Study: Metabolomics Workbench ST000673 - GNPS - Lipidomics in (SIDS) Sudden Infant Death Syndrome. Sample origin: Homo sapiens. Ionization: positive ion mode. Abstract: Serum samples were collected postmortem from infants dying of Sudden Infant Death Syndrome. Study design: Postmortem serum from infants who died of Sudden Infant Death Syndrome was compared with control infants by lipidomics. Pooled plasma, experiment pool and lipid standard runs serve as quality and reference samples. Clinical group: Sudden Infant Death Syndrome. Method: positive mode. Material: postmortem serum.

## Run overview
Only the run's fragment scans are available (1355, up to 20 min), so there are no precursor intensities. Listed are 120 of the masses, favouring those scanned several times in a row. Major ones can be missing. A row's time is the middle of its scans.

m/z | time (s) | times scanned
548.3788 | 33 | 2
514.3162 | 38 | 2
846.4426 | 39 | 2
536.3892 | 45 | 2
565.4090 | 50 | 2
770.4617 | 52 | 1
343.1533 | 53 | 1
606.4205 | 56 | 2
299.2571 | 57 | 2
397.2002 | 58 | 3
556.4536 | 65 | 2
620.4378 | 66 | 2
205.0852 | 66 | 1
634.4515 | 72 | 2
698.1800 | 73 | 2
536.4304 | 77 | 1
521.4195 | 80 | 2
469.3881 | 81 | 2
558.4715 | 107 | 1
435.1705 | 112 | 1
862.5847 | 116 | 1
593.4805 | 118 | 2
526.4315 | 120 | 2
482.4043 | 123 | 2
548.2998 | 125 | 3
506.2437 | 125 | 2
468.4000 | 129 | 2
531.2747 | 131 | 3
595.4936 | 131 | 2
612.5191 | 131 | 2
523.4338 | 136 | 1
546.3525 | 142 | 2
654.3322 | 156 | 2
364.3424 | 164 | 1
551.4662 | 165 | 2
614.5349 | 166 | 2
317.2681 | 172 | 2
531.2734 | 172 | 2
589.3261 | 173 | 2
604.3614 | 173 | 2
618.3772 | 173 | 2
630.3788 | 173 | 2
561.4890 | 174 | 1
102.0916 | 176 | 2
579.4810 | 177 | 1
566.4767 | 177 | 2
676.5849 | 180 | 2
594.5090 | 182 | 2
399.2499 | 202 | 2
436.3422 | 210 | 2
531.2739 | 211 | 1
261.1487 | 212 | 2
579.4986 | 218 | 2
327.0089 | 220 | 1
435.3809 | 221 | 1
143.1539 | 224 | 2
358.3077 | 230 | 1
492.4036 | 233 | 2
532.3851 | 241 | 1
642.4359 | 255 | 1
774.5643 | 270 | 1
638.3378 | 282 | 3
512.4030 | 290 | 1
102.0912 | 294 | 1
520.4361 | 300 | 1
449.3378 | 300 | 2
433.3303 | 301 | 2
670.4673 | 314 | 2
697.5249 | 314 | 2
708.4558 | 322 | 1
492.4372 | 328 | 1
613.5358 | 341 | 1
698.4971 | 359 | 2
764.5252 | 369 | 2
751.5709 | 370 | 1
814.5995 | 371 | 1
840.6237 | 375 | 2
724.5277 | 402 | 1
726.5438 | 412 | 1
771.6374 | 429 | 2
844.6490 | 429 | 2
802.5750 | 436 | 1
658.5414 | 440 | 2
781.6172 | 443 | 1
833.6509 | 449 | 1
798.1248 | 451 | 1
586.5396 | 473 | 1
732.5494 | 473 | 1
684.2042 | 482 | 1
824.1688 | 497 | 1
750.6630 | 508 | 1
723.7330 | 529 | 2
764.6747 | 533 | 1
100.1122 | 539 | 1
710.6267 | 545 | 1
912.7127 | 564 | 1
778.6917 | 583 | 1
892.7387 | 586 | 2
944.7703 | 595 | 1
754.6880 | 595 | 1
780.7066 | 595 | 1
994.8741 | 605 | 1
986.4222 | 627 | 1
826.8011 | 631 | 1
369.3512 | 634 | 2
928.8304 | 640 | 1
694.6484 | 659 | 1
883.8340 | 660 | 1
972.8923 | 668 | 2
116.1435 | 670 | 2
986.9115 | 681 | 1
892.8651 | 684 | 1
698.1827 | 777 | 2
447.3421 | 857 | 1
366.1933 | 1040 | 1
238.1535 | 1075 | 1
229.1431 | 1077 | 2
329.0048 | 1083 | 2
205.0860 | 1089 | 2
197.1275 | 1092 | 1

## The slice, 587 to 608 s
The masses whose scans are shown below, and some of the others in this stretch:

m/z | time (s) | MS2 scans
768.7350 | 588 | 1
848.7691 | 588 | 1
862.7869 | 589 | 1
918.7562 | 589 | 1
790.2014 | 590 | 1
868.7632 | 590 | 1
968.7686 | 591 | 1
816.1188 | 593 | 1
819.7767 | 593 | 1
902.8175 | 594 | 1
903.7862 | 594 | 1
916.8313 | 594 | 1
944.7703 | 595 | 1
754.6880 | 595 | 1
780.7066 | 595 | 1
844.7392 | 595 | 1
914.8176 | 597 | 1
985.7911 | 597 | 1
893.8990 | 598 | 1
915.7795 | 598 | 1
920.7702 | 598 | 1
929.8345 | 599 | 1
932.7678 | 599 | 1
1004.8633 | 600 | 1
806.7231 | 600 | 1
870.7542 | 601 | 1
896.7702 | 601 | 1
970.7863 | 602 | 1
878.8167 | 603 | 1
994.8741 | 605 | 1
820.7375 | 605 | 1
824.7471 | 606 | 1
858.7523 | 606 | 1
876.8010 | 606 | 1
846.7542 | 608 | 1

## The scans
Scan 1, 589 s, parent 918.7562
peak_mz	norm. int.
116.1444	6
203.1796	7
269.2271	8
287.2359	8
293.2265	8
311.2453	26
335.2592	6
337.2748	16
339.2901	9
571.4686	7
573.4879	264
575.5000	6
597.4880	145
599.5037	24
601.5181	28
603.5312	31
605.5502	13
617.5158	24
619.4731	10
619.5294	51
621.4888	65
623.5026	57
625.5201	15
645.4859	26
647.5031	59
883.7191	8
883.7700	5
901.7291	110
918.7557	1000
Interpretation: Lipid: TG 56:9 (C59H96O6, [M+NH4]+).
Annotated peaks: 918.7557 = precursor; 901.7291 = C59H97O6+ (loss of NH3); 647.5031 = C43H67O4+; 645.4859 = C43H65O4+; 625.5201 = C41H69O4+; 623.5026 = C41H67O4+; 621.4888 = C41H65O4+; 619.5294 = C39H71O5+; 617.5158 = C39H69O5+; 605.5502 = C39H73O4+; 601.5181 = C39H69O4+; 599.5037 = C39H67O4+; 597.4880 = C39H65O4+; 573.4879 = C37H65O4+; 337.2748 = C21H37O3+

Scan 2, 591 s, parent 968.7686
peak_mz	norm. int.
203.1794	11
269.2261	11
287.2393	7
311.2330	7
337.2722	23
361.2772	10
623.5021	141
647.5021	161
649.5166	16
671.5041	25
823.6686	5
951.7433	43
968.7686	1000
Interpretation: Level 3: TG 60:12 | C63H98O6 | [M+NH4]+. Sum composition; the individual chains are not resolved.
Annotated peaks: 968.7686 = precursor; 951.7433 = C63H99O6+ (loss of NH3); 671.5041 = C45H67O4+; 649.5166 = C43H69O4+; 647.5021 = C43H67O4+; 623.5021 = C41H67O4+; 287.2393 = C20H31O+; 269.2261 = C20H29+; 203.1794 = C15H23+

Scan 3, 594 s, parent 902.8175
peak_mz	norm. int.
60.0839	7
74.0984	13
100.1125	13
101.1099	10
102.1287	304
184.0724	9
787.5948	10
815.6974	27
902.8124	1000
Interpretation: The ion is C57H108NO6+. Estimated probability 0.94.

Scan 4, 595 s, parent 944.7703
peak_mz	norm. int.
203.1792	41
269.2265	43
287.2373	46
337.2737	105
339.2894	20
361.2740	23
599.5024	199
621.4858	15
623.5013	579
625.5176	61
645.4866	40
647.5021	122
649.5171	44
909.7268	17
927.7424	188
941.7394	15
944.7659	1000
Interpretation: Lipid: TG 58:10 (C61H98O6, [M+NH4]+).
Annotated peaks: 944.7659 = precursor; 927.7424 = C61H99O6+ (loss of NH3); 649.5171 = C43H69O4+; 647.5021 = C43H67O4+; 645.4866 = C43H65O4+; 625.5176 = C41H69O4+; 623.5013 = C41H67O4+; 599.5024 = C39H67O4+; 361.2740 = C23H37O3+; 337.2737 = C21H37O3+; 287.2373 = C20H31O+; 269.2265 = C20H29+; 203.1792 = C15H23+

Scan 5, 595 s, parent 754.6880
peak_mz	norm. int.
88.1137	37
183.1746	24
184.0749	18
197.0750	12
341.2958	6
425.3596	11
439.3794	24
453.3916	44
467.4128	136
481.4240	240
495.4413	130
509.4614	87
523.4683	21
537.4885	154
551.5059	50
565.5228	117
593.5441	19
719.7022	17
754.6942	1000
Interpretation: The ion is C46H92NO6+. Estimated probability 1.00. Likely class: Glycerolipids.
Annotated peaks: 754.6942 = precursor; 565.5228 = C36H69O4+; 551.5059 = C35H67O4+; 537.4885 = C34H65O4+; 495.4413 = C31H59O4+; 481.4240 = C30H57O4+; 467.4128 = C29H55O4+; 439.3794 = C27H51O4+; 183.1746 = C12H23O+

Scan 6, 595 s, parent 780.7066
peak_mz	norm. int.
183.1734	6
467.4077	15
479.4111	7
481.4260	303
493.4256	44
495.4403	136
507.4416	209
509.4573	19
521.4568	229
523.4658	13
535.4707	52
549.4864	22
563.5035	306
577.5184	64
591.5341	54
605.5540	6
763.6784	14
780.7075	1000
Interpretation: Level 3: TG 45:1 | C48H90O6 | [M+NH4]+.
Annotated peaks: 780.7075 = precursor; 763.6784 = C48H91O6+ (loss of NH3); 591.5341 = C38H71O4+; 577.5184 = C37H69O4+; 563.5035 = C36H67O4+; 549.4864 = C35H65O4+; 535.4707 = C34H63O4+; 521.4568 = C33H61O4+; 509.4573 = C32H61O4+; 507.4416 = C32H59O4+; 495.4403 = C31H59O4+; 493.4256 = C31H57O4+; 481.4260 = C30H57O4+; 467.4077 = C29H55O4+

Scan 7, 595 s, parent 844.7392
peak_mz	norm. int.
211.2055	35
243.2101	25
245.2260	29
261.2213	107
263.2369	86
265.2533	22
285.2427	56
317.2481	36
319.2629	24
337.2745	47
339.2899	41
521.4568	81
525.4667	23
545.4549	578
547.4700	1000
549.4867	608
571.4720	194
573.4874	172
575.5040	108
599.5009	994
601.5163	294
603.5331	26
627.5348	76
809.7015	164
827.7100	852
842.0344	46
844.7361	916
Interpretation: Lipid: TG 50:4 (C53H94O6, [M+NH4]+). Only the total of carbons and double bonds is known.
Annotated peaks: 844.7361 = precursor; 827.7100 = C53H95O6+ (loss of NH3); 809.7015 = C53H93O5+ (loss of H2O + NH3); 627.5348 = C41H71O4+; 599.5009 = C39H67O4+; 575.5040 = C37H67O4+; 573.4874 = C37H65O4+; 571.4720 = C37H63O4+; 549.4867 = C35H65O4+; 547.4700 = C35H63O4+; 545.4549 = C35H61O4+; 521.4568 = C33H61O4+; 339.2899 = C21H39O3+; 337.2745 = C21H37O3+; 285.2427 = C17H33O3+; 263.2369 = C18H31O+; 261.2213 = C18H29O+

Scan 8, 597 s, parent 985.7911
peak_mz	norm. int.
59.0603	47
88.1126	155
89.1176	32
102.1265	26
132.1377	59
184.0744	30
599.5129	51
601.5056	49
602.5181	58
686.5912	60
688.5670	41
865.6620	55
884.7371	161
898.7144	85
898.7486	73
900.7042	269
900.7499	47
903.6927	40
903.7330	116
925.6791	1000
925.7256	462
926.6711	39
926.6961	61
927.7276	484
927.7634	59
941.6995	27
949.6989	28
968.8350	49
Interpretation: By mass alone: 132.1377 C7H18NO+, 88.1126 C5H14N+.

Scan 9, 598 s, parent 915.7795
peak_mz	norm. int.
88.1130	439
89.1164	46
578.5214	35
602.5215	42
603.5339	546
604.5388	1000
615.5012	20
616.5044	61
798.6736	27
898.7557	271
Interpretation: Precursor loses NH3 to 898.7557. By mass alone: 88.1130 C5H14N+.

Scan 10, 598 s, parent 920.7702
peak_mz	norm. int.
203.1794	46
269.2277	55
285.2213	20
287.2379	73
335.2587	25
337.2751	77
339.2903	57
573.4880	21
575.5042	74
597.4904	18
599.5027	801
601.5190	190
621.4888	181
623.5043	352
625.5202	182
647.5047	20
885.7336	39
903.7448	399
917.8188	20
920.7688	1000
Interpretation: Level 3: TG 56:8 | C59H98O6 | [M+NH4]+. Sum composition; the individual chains are not resolved.
Annotated peaks: 920.7688 = precursor; 903.7448 = C59H99O6+ (loss of NH3); 885.7336 = C59H97O5+ (loss of H2O + NH3); 625.5202 = C41H69O4+; 623.5043 = C41H67O4+; 621.4888 = C41H65O4+; 601.5190 = C39H69O4+; 599.5027 = C39H67O4+; 575.5042 = C37H67O4+; 339.2903 = C21H39O3+; 337.2751 = C21H37O3+; 287.2379 = C20H31O+; 269.2277 = C20H29+; 203.1794 = C15H23+

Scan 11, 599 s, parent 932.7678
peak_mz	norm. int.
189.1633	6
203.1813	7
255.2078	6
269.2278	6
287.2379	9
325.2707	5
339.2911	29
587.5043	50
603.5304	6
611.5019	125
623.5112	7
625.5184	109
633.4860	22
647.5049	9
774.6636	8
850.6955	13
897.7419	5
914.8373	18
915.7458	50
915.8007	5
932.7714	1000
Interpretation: Level 3: TG 57:9 | C60H98O6 | [M+NH4]+.
Annotated peaks: 932.7714 = precursor; 915.7458 = C60H99O6+ (loss of NH3); 850.6955 = C54H92NO6+ (loss of C6H10); 774.6636 = C48H88NO6+; 647.5049 = C43H67O4+; 633.4860 = C42H65O4+; 625.5184 = C41H69O4+; 611.5019 = C40H67O4+; 587.5043 = C38H67O4+; 339.2911 = C21H39O3+; 287.2379 = C20H31O+; 269.2278 = C20H29+; 189.1633 = C14H21+

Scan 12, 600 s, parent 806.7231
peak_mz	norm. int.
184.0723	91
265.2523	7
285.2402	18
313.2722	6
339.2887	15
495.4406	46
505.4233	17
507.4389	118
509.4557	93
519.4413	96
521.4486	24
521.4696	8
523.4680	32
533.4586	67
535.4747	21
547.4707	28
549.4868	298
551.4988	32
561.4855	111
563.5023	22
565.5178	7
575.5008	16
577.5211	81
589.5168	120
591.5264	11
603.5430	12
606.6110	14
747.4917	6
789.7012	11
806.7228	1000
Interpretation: Lipid: TG 47:2 (C50H92O6, [M+NH4]+). Only the total of carbons and double bonds is known.
Annotated peaks: 806.7228 = precursor; 589.5168 = C38H69O4+; 577.5211 = C37H69O4+; 563.5023 = C36H67O4+; 561.4855 = C36H65O4+; 549.4868 = C35H65O4+; 547.4707 = C35H63O4+; 535.4747 = C34H63O4+; 533.4586 = C34H61O4+; 519.4413 = C33H59O4+; 509.4557 = C32H61O4+; 507.4389 = C32H59O4+; 505.4233 = C32H57O4+; 495.4406 = C31H59O4+; 339.2887 = C21H39O3+

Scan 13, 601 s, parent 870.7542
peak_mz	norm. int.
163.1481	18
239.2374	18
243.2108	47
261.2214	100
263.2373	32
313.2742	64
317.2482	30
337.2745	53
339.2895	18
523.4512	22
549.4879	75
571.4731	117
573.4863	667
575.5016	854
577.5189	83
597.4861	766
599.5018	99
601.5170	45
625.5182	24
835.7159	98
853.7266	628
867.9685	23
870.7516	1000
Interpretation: [M+NH4]+ of TG 52:5, C55H96O6 (rule-based lipid annotation).
Annotated peaks: 870.7516 = precursor; 853.7266 = C55H97O6+ (loss of NH3); 835.7159 = C55H95O5+ (loss of H2O + NH3); 601.5170 = C39H69O4+; 599.5018 = C39H67O4+; 597.4861 = C39H65O4+; 577.5189 = C37H69O4+; 575.5016 = C37H67O4+; 573.4863 = C37H65O4+; 571.4731 = C37H63O4+; 549.4879 = C35H65O4+; 337.2745 = C21H37O3+; 313.2742 = C19H37O3+; 261.2214 = C18H29O+; 243.2108 = C18H27+

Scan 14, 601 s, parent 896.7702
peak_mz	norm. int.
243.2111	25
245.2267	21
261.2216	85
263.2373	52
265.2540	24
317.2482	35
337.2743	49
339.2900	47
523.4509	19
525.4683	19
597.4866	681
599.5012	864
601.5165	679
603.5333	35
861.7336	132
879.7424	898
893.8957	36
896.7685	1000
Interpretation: Lipid: TG 54:6 (C57H98O6, [M+NH4]+).
Annotated peaks: 896.7685 = precursor; 879.7424 = C57H99O6+ (loss of NH3); 861.7336 = C57H97O5+ (loss of H2O + NH3); 601.5165 = C39H69O4+; 599.5012 = C39H67O4+; 597.4866 = C39H65O4+; 339.2900 = C21H39O3+; 337.2743 = C21H37O3+; 263.2373 = C18H31O+; 261.2216 = C18H29O+

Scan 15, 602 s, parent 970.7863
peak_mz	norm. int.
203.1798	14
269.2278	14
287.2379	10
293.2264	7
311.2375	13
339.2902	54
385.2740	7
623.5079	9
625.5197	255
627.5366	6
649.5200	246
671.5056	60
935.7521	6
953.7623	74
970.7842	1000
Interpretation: triacylglycerol; TG 60:11; C63H100O6; [M+NH4]+. Only the total of carbons and double bonds is known.
Annotated peaks: 970.7842 = precursor; 953.7623 = C63H101O6+ (loss of NH3); 671.5056 = C45H67O4+; 649.5200 = C43H69O4+; 625.5197 = C41H69O4+; 339.2902 = C21H39O3+; 311.2375 = C22H31O+; 269.2278 = C20H29+; 203.1798 = C15H23+

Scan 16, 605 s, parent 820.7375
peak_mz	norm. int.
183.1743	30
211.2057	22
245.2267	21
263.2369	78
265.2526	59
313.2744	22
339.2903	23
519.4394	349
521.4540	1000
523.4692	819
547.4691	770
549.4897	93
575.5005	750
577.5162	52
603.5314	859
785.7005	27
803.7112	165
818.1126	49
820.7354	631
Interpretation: Lipid: TG 48:2 (C51H94O6, [M+NH4]+).
Annotated peaks: 820.7354 = precursor; 803.7112 = C51H95O6+ (loss of NH3); 549.4897 = C35H65O4+; 519.4394 = C33H59O4+; 265.2526 = C18H33O+; 263.2369 = C18H31O+

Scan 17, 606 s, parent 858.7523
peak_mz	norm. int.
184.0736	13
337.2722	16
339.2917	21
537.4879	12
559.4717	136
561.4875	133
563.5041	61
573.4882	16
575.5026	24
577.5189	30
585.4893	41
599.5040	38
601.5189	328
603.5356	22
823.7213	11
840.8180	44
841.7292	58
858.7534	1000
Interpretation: Lipid: TG 51:4 (C54H96O6, [M+NH4]+). Only the total of carbons and double bonds is known.
Annotated peaks: 858.7534 = precursor; 841.7292 = C54H97O6+ (loss of NH3); 603.5356 = C39H71O4+; 601.5189 = C39H69O4+; 599.5040 = C39H67O4+; 585.4893 = C38H65O4+; 577.5189 = C37H69O4+; 575.5026 = C37H67O4+; 573.4882 = C37H65O4+; 563.5041 = C36H67O4+; 561.4875 = C36H65O4+; 559.4717 = C36H63O4+; 339.2917 = C21H39O3+

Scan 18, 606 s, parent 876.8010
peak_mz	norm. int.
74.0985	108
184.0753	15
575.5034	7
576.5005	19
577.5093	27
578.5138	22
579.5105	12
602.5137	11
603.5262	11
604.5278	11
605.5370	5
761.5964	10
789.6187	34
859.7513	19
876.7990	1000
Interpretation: The ion is C55H106NO6+.

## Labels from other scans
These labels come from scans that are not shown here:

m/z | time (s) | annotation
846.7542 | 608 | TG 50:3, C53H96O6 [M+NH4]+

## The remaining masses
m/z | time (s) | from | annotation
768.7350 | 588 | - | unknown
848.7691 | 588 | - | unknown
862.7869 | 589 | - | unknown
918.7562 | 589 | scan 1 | TG 56:9, C59H96O6 [M+NH4]+
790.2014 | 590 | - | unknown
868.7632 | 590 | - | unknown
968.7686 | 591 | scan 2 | TG 60:12, C63H98O6 [M+NH4]+
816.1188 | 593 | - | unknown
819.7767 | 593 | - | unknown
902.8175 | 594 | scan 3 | C57H108NO6+
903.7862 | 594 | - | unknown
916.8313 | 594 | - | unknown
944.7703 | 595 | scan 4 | TG 58:10, C61H98O6 [M+NH4]+
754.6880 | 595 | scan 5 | C46H92NO6+
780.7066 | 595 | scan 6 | TG 45:1, C48H90O6 [M+NH4]+
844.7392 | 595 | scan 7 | TG 50:4, C53H94O6 [M+NH4]+
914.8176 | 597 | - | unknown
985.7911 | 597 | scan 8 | unknown
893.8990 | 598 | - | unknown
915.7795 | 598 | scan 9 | unknown
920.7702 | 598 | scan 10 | TG 56:8, C59H98O6 [M+NH4]+
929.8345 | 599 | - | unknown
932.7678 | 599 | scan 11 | TG 57:9, C60H98O6 [M+NH4]+
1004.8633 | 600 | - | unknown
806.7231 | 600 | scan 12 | TG 47:2, C50H92O6 [M+NH4]+
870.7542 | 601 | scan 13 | TG 52:5, C55H96O6 [M+NH4]+
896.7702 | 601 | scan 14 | TG 54:6, C57H98O6 [M+NH4]+
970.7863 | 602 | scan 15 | TG 60:11, C63H100O6 [M+NH4]+
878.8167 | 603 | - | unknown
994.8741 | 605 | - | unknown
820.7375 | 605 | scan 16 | TG 48:2, C51H94O6 [M+NH4]+
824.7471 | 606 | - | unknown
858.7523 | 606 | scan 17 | TG 51:4, C54H96O6 [M+NH4]+
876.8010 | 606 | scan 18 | probably C55H106NO6+